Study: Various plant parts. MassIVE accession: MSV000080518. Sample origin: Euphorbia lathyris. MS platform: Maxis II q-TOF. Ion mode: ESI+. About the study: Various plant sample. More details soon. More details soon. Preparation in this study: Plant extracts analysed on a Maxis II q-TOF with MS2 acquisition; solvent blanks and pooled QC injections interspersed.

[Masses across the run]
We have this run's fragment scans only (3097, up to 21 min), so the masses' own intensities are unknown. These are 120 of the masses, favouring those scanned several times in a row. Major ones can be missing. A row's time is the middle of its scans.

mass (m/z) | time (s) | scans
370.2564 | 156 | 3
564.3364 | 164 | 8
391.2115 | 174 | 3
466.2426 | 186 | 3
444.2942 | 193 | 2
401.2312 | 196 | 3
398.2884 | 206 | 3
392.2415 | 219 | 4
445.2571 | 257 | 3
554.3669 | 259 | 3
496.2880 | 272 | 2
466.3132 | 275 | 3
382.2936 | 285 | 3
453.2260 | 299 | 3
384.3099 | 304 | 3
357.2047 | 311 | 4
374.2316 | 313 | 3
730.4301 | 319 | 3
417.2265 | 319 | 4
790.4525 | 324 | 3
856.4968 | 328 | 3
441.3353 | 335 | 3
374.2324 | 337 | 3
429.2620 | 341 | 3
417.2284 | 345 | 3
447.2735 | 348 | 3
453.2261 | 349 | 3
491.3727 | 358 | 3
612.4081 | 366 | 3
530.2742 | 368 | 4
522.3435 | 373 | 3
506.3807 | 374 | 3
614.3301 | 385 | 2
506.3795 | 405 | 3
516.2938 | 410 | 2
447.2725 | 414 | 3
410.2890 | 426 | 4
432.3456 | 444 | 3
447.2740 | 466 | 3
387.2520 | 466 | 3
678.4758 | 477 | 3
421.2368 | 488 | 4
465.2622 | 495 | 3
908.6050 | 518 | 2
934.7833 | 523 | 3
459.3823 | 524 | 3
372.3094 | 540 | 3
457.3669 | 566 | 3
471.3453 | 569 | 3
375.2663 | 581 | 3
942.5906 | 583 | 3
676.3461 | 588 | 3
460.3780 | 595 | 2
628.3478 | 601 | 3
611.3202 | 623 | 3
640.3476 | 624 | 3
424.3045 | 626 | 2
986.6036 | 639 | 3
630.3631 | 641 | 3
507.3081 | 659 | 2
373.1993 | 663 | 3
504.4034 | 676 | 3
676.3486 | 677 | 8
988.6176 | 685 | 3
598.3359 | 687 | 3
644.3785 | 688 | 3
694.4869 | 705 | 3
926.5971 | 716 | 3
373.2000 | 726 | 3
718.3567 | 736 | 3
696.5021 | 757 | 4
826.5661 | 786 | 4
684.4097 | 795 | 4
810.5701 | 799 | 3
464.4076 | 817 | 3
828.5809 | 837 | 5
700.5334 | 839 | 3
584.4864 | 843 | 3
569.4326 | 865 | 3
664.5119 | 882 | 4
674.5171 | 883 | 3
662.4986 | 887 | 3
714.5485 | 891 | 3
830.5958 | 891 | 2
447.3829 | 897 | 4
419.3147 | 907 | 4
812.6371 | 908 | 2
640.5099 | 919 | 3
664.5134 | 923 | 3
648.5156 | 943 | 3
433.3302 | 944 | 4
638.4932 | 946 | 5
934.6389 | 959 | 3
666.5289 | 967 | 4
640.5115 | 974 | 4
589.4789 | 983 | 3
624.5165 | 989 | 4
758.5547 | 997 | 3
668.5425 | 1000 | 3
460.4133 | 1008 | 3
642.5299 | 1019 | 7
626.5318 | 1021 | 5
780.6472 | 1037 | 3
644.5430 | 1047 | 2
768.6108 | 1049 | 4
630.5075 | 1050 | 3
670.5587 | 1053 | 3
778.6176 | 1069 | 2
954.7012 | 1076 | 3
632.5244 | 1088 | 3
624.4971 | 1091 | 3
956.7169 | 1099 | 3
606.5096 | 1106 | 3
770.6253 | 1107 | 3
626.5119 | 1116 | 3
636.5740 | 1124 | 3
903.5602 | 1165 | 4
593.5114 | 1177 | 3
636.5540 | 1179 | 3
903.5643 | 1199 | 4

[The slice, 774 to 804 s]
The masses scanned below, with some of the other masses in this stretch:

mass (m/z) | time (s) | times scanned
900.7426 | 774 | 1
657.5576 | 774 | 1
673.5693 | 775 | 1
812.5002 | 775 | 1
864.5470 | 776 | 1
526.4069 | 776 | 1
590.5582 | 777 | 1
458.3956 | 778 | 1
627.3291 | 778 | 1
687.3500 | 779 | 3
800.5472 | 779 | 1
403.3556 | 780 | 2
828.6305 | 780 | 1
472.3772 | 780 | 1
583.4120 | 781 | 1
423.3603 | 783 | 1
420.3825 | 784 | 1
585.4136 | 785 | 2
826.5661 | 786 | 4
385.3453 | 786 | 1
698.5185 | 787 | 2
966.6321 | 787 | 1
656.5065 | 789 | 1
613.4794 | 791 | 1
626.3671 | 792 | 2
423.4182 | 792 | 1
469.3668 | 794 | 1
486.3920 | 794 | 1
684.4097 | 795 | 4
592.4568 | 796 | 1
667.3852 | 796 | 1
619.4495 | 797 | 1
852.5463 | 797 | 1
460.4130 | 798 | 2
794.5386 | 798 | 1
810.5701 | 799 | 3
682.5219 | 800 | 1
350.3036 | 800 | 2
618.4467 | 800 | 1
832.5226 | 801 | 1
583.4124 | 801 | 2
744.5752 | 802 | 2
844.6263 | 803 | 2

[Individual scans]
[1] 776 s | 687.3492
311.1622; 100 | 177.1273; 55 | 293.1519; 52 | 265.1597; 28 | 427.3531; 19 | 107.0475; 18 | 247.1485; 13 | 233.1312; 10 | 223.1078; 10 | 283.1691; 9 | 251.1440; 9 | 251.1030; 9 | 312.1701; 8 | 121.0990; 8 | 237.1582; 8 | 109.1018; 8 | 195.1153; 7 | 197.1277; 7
Likely formula C39H52O9 ([M+Na]+, ion C39H52NaO9+). This scan alone may not settle the call.
Peak assignments:
- 311.1622: C20H23O3+
- 293.1519: C20H21O2+
- 283.1691: C19H23O2+
- 251.1030: C15H16NaO2+
- 233.1312: C18H17+
- 223.1078: C14H16NaO+
- 195.1153: C15H15+
- 177.1273: C12H17O+
- 107.0475: C7H7O+

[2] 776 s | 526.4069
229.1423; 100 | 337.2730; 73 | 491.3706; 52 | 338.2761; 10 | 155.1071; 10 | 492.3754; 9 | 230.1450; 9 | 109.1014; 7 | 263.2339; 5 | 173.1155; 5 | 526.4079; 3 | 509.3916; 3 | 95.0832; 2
Likely formula C30H52O6 ([M+NH4]+, ion C30H56NO6+). Likely class: Glycerolipids.
Peak assignments:
- 526.4079: C30H56NO6+ precursor
- 491.3706: C30H51O5+ (loss of H2O + NH3)
- 337.2730: C21H37O3+
- 263.2339: C18H31O+
- 229.1423: C12H21O4+
- 173.1155: C9H17O3+
- 109.1014: C8H13+

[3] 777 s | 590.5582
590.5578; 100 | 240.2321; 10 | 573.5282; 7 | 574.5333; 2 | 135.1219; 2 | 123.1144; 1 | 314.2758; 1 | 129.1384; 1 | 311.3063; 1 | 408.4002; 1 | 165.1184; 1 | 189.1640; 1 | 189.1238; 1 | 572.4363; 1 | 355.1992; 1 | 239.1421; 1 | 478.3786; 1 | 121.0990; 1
Mass differences fit NH3 to 573.5282. Fragments with one fitting formula: 129.1384 C7H17N2+.

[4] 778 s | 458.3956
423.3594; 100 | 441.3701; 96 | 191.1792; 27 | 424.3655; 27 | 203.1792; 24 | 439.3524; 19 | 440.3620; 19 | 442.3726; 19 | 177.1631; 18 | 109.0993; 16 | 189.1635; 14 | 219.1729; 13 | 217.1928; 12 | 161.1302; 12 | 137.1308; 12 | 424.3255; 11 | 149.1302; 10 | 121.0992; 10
Likely formula C30H48O2 ([M+NH4]+, ion C30H52NO2+).
Peak assignments:
- 441.3701: C30H49O2+ (loss of NH3)
- 440.3620: C30H48O2+•
- 423.3594: C30H47O+ (loss of H2O + NH3)
- 219.1729: C15H23O+
- 217.1928: C16H25+
- 203.1792: C15H23+
- 191.1792: C14H23+
- 189.1635: C14H21+
- 177.1631: C13H21+
- 137.1308: C10H17+

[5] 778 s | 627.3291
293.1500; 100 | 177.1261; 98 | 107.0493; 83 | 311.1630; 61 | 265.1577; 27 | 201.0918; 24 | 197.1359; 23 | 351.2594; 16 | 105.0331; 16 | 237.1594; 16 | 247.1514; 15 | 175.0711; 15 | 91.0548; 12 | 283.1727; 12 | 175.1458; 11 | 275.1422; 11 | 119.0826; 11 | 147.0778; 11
Fragments with one fitting formula: 107.0493 C7H7O+, 91.0548 C7H7+.

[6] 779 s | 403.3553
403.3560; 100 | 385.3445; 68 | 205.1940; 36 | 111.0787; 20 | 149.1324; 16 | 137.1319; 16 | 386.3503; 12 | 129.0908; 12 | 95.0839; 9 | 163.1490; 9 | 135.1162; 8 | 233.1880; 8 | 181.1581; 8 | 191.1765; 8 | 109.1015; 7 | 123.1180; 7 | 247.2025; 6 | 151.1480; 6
Ion formula C27H47O2+; adduct and structure open.
Peak assignments:
- 403.3560: C27H47O2+ precursor
- 385.3445: C27H45O+ (loss of H2O)
- 233.1880: C16H25O+
- 205.1940: C15H25+
- 181.1581: C12H21O+
- 151.1480: C11H19+
- 137.1319: C10H17+
- 135.1162: C10H15+
- 129.0908: C7H13O2+
- 109.1015: C8H13+
- 95.0839: C7H11+

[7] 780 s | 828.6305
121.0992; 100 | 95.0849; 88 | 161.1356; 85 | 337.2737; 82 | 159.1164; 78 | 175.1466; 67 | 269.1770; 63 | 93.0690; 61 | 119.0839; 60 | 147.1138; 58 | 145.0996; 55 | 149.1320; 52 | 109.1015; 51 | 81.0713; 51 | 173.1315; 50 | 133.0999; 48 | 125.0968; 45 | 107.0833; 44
Tentative composition C50H86NO8+.
Peak assignments:
- 269.1770: C18H23NO+•
- 175.1466: C13H19+
- 173.1315: C13H17+
- 159.1164: C12H15+
- 145.0996: C11H13+
- 119.0839: C9H11+
- 109.1015: C8H13+
- 95.0849: C7H11+
- 93.0690: C7H9+

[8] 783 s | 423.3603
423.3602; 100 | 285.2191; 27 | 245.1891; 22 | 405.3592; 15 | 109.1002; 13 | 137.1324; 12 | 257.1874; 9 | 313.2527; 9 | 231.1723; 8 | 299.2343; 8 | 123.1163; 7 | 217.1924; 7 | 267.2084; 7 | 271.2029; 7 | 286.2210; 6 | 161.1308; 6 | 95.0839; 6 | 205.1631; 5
Tentative composition C30H47O+.
Peak assignments:
- 423.3602: C30H47O+ precursor
- 313.2527: C22H33O+
- 299.2343: C21H31O+
- 285.2191: C20H29O+
- 271.2029: C19H27O+
- 267.2084: C20H27+
- 257.1874: C18H25O+
- 245.1891: C17H25O+
- 231.1723: C16H23O+
- 217.1924: C16H25+
- 137.1324: C10H17+
- 123.1163: C9H15+
- 109.1002: C8H13+

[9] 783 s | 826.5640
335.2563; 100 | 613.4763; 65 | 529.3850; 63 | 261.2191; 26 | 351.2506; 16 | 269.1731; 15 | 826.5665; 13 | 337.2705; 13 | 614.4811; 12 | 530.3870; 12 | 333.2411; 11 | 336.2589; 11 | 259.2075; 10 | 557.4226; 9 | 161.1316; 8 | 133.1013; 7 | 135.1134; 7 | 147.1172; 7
No confident match or formula.

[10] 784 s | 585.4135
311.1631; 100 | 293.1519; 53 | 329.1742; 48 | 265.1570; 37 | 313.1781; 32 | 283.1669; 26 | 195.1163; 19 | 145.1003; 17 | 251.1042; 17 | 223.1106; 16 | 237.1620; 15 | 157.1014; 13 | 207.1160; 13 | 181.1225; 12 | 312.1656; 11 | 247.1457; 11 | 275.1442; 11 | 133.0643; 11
Likely formula C36H56O6 ([M+H]+, ion C36H57O6+).
Peak assignments:
- 329.1742: C20H25O4+
- 313.1781: C20H25O3+
- 311.1631: C20H23O3+
- 293.1519: C20H21O2+
- 283.1669: C19H23O2+
- 265.1570: C19H21O+
- 251.1042: C17H15O2+
- 247.1457: C19H19+
- 237.1620: C18H21+
- 223.1106: C16H15O+
- 207.1160: C16H15+
- 195.1163: C15H15+
- 181.1225: C11H17O2+
- 145.1003: C11H13+
- 133.0643: C9H9O+

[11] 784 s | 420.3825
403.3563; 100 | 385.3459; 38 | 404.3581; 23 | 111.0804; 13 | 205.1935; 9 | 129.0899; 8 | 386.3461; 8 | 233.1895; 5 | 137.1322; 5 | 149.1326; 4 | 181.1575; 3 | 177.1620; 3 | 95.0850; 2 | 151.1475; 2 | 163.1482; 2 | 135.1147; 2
Ion formula C27H50NO2+; adduct and structure open.
Peak assignments:
- 403.3563: C27H47O2+ (loss of NH3)
- 385.3459: C27H45O+ (loss of H2O + NH3)
- 233.1895: C16H25O+
- 205.1935: C15H25+
- 137.1322: C10H17+
- 129.0899: C7H13O2+
- 111.0804: C7H11O+

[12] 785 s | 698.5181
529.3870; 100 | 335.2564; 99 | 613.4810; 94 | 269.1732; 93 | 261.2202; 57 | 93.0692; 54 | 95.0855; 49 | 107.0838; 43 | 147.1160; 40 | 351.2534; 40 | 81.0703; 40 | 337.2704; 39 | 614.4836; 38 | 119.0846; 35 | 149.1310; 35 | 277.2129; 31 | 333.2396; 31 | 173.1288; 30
Fragments with one fitting formula: 147.1160 C11H15+, 119.0846 C9H11+, 95.0855 C7H11+, 93.0692 C7H9+, 81.0703 C6H9+.

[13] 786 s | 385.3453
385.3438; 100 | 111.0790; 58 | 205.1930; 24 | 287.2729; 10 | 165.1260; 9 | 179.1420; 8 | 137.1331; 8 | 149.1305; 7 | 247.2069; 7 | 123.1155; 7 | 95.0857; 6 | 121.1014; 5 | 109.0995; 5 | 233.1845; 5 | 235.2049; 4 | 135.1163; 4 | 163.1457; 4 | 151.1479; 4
Tentative composition C27H45O+.
Peak assignments:
- 385.3438: C27H45O+ precursor
- 287.2729: C21H35+ (loss of C6H10O)
- 235.2049: C16H27O+
- 205.1930: C15H25+
- 179.1420: C12H19O+
- 165.1260: C11H17O+
- 151.1479: C11H19+
- 135.1163: C10H15+
- 123.1155: C9H15+
- 111.0790: C7H11O+
- 109.0995: C8H13+
- 95.0857: C7H11+

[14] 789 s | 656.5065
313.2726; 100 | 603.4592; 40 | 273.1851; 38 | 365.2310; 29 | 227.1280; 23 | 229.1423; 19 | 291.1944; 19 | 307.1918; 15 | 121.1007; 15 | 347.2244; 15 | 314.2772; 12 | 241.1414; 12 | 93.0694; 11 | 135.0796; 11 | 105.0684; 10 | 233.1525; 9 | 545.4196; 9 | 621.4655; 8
Ion formula C37H70NO8+; adduct and structure open.
Peak assignments:
- 621.4655: C37H65O7+ (loss of H2O + NH3)
- 603.4592: C37H63O6+ (loss of 2 H2O + NH3)
- 545.4196: C34H57O5+
- 347.2244: C24H29NO+•
- 313.2726: C19H37O3+
- 307.1918: C21H25NO+•
- 291.1944: C18H27O3+
- 273.1851: C18H25O2+
- 241.1414: C13H21O4+
- 233.1525: C15H21O2+
- 229.1423: C12H21O4+
- 227.1280: C15H17NO+•
- 135.0796: C9H11O+
- 105.0684: C8H9+
- 93.0694: C7H9+

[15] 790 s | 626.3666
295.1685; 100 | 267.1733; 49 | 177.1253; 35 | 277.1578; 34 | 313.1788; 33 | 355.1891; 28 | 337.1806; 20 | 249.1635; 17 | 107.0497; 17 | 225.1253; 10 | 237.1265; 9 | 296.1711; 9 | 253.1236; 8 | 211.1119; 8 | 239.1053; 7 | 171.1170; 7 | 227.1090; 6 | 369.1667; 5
Likely formula C36H48O8 ([M+NH4]+, ion C36H52NO8+).
Peak assignments:
- 369.1667: C22H25O5+
- 355.1891: C22H27O4+
- 337.1806: C25H23N+•
- 313.1788: C20H25O3+
- 295.1685: C20H23O2+
- 277.1578: C20H21O+
- 267.1733: C19H23O+
- 249.1635: C19H21+
- 239.1053: C16H15O2+
- 237.1265: C17H17O+
- 225.1253: C16H17O+
- 211.1119: C15H15O+
- 177.1253: C12H17O+
- 171.1170: C13H15+

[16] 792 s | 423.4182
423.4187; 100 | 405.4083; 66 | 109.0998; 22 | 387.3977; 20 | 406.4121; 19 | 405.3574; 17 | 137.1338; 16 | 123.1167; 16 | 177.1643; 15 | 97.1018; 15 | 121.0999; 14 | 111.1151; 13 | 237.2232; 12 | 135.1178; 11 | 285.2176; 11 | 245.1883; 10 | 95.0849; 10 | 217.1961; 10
Tentative composition C28H55O2+.

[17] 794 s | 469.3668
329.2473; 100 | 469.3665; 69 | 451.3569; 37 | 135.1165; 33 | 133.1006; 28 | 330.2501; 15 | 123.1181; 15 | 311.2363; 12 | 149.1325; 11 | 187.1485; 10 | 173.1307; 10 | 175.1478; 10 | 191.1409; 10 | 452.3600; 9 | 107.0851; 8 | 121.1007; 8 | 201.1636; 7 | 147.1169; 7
Ion formula C31H49O3+; adduct and structure open.
Peak assignments:
- 469.3665: C31H49O3+ precursor
- 451.3569: C31H47O2+ (loss of H2O)
- 329.2473: C22H33O2+
- 311.2363: C22H31O+
- 201.1636: C15H21+
- 191.1409: C13H19O+
- 175.1478: C13H19+
- 173.1307: C13H17+
- 147.1169: C11H15+
- 135.1165: C10H15+
- 107.0851: C8H11+

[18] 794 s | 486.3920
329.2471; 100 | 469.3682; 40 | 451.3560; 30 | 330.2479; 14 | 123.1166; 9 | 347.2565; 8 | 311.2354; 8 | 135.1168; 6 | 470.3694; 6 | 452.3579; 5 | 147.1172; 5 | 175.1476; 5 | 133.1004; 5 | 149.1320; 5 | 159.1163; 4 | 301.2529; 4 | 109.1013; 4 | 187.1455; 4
Likely formula C31H48O3 ([M+NH4]+, ion C31H52NO3+).
Peak assignments:
- 451.3560: C31H47O2+ (loss of H2O + NH3)
- 347.2565: C22H35O3+
- 329.2471: C22H33O2+
- 311.2354: C22H31O+
- 175.1476: C13H19+
- 159.1163: C12H15+
- 135.1168: C10H15+
- 123.1166: C9H15+
- 109.1013: C8H13+

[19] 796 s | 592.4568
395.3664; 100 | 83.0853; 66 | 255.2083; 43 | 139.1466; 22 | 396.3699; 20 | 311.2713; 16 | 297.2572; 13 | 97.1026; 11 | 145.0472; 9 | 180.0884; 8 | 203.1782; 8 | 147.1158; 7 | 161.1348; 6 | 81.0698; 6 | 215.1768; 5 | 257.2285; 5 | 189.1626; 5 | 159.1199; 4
Likely Stigmasterol glucoside, CCC(C=CC(C)C1CCC2C3CC=C4CC(OC5OC(CO)C(O)C(O)C5O)CCC4(C)C3CCC12C)C(C)C or a close isomer (C35H58O6, [M+NH4]+). Likely class: Steroids and steroid derivatives.
Peak assignments:
- 395.3664: C29H47+
- 311.2713: C23H35+
- 297.2572: C22H33+
- 255.2083: C19H27+
- 215.1768: C16H23+
- 203.1782: C15H23+
- 189.1626: C14H21+
- 147.1158: C11H15+
- 139.1466: C10H19+
- 83.0853: C6H11+
- 81.0698: C6H9+

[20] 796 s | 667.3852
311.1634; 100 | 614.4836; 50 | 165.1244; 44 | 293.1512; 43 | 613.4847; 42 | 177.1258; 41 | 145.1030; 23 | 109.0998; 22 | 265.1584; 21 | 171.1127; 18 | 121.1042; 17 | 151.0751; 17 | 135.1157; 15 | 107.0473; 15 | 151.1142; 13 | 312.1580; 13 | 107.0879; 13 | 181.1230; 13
Fragments with one fitting formula: 135.1157 C10H15+, 109.0998 C8H13+.

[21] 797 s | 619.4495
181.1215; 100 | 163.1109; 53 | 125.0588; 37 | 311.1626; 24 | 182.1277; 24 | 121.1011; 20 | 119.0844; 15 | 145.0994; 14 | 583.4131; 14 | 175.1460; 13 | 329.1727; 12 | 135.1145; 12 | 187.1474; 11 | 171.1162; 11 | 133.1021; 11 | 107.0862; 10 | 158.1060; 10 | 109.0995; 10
Fragments with one fitting formula: 171.1162 C13H15+, 119.0844 C9H11+.

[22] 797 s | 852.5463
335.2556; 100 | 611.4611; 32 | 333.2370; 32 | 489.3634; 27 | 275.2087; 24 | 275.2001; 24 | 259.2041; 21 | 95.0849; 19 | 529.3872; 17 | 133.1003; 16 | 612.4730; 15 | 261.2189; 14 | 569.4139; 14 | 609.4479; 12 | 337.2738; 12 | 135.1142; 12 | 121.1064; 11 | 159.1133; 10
Fragments with one fitting formula: 95.0849 C7H11+.

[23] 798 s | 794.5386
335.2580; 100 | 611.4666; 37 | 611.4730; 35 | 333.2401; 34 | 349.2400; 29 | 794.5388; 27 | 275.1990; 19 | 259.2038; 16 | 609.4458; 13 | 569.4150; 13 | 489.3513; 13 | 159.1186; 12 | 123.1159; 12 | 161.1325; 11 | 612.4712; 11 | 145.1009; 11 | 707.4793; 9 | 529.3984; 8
Fragments with one fitting formula: 145.1009 C11H13+, 123.1159 C9H15+.

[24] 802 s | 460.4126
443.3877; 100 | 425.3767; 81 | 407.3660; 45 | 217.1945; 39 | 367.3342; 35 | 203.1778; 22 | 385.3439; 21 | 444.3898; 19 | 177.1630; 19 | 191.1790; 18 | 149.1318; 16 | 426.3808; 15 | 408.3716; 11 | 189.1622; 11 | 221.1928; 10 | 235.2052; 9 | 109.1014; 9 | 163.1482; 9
Ion formula C30H54NO2+; adduct and structure open.
Peak assignments:
- 443.3877: C30H51O2+ (loss of NH3)
- 425.3767: C30H49O+ (loss of H2O + NH3)
- 407.3660: C30H47+ (loss of 2 H2O + NH3)
- 385.3439: C27H45O+ (loss of C3H9NO)
- 367.3342: C27H43+
- 235.2052: C16H27O+
- 217.1945: C16H25+
- 203.1778: C15H23+
- 191.1790: C14H23+
- 189.1622: C14H21+
- 177.1630: C13H21+
- 163.1482: C12H19+
- 109.1014: C8H13+

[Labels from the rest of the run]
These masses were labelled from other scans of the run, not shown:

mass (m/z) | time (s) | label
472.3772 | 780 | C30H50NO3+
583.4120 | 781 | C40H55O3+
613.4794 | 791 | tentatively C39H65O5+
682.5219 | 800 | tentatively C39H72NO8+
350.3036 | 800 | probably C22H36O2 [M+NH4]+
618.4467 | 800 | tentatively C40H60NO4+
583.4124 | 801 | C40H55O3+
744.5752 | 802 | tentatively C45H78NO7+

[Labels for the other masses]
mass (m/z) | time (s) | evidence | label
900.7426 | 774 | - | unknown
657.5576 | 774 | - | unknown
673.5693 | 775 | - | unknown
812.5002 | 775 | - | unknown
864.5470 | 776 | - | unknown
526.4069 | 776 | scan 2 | probably C30H52O6 [M+NH4]+
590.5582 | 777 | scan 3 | unknown
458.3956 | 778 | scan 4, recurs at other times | probably C30H48O2 [M+NH4]+ (perhaps background, or a peak's tail)
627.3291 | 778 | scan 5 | unknown
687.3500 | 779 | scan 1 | probably C39H52O9 [M+Na]+
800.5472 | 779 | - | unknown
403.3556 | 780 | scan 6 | C27H47O2+
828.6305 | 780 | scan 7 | tentatively C50H86NO8+
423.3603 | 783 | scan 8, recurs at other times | tentatively C30H47O+ (perhaps background, or a peak's tail)
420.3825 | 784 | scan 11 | C27H50NO2+
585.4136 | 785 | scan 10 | probably C36H56O6 [M+H]+
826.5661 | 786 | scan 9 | unknown
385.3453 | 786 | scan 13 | tentatively C27H45O+
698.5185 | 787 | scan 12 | unknown
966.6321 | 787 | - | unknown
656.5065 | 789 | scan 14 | C37H70NO8+
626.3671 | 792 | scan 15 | probably C36H48O8 [M+NH4]+
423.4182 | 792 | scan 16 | tentatively C28H55O2+
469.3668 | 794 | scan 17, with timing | probably [M+H]+ of the molecule that gives 486.3920 (C31H48O3)
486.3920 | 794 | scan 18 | probably C31H48O3 [M+NH4]+
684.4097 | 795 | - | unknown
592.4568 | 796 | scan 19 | likely Stigmasterol glucoside or an isomer, C35H58O6 [M+NH4]+
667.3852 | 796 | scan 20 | unknown
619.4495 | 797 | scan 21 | unknown
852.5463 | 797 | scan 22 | unknown
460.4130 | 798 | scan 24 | C30H54NO2+
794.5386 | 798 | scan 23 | unknown
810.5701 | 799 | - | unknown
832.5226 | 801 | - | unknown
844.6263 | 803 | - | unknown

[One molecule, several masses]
- At 794 s, 2 masses probably come from one molecule, C31H48O3: 486.3920 [M+NH4]+ and 469.3668 [M+H]+.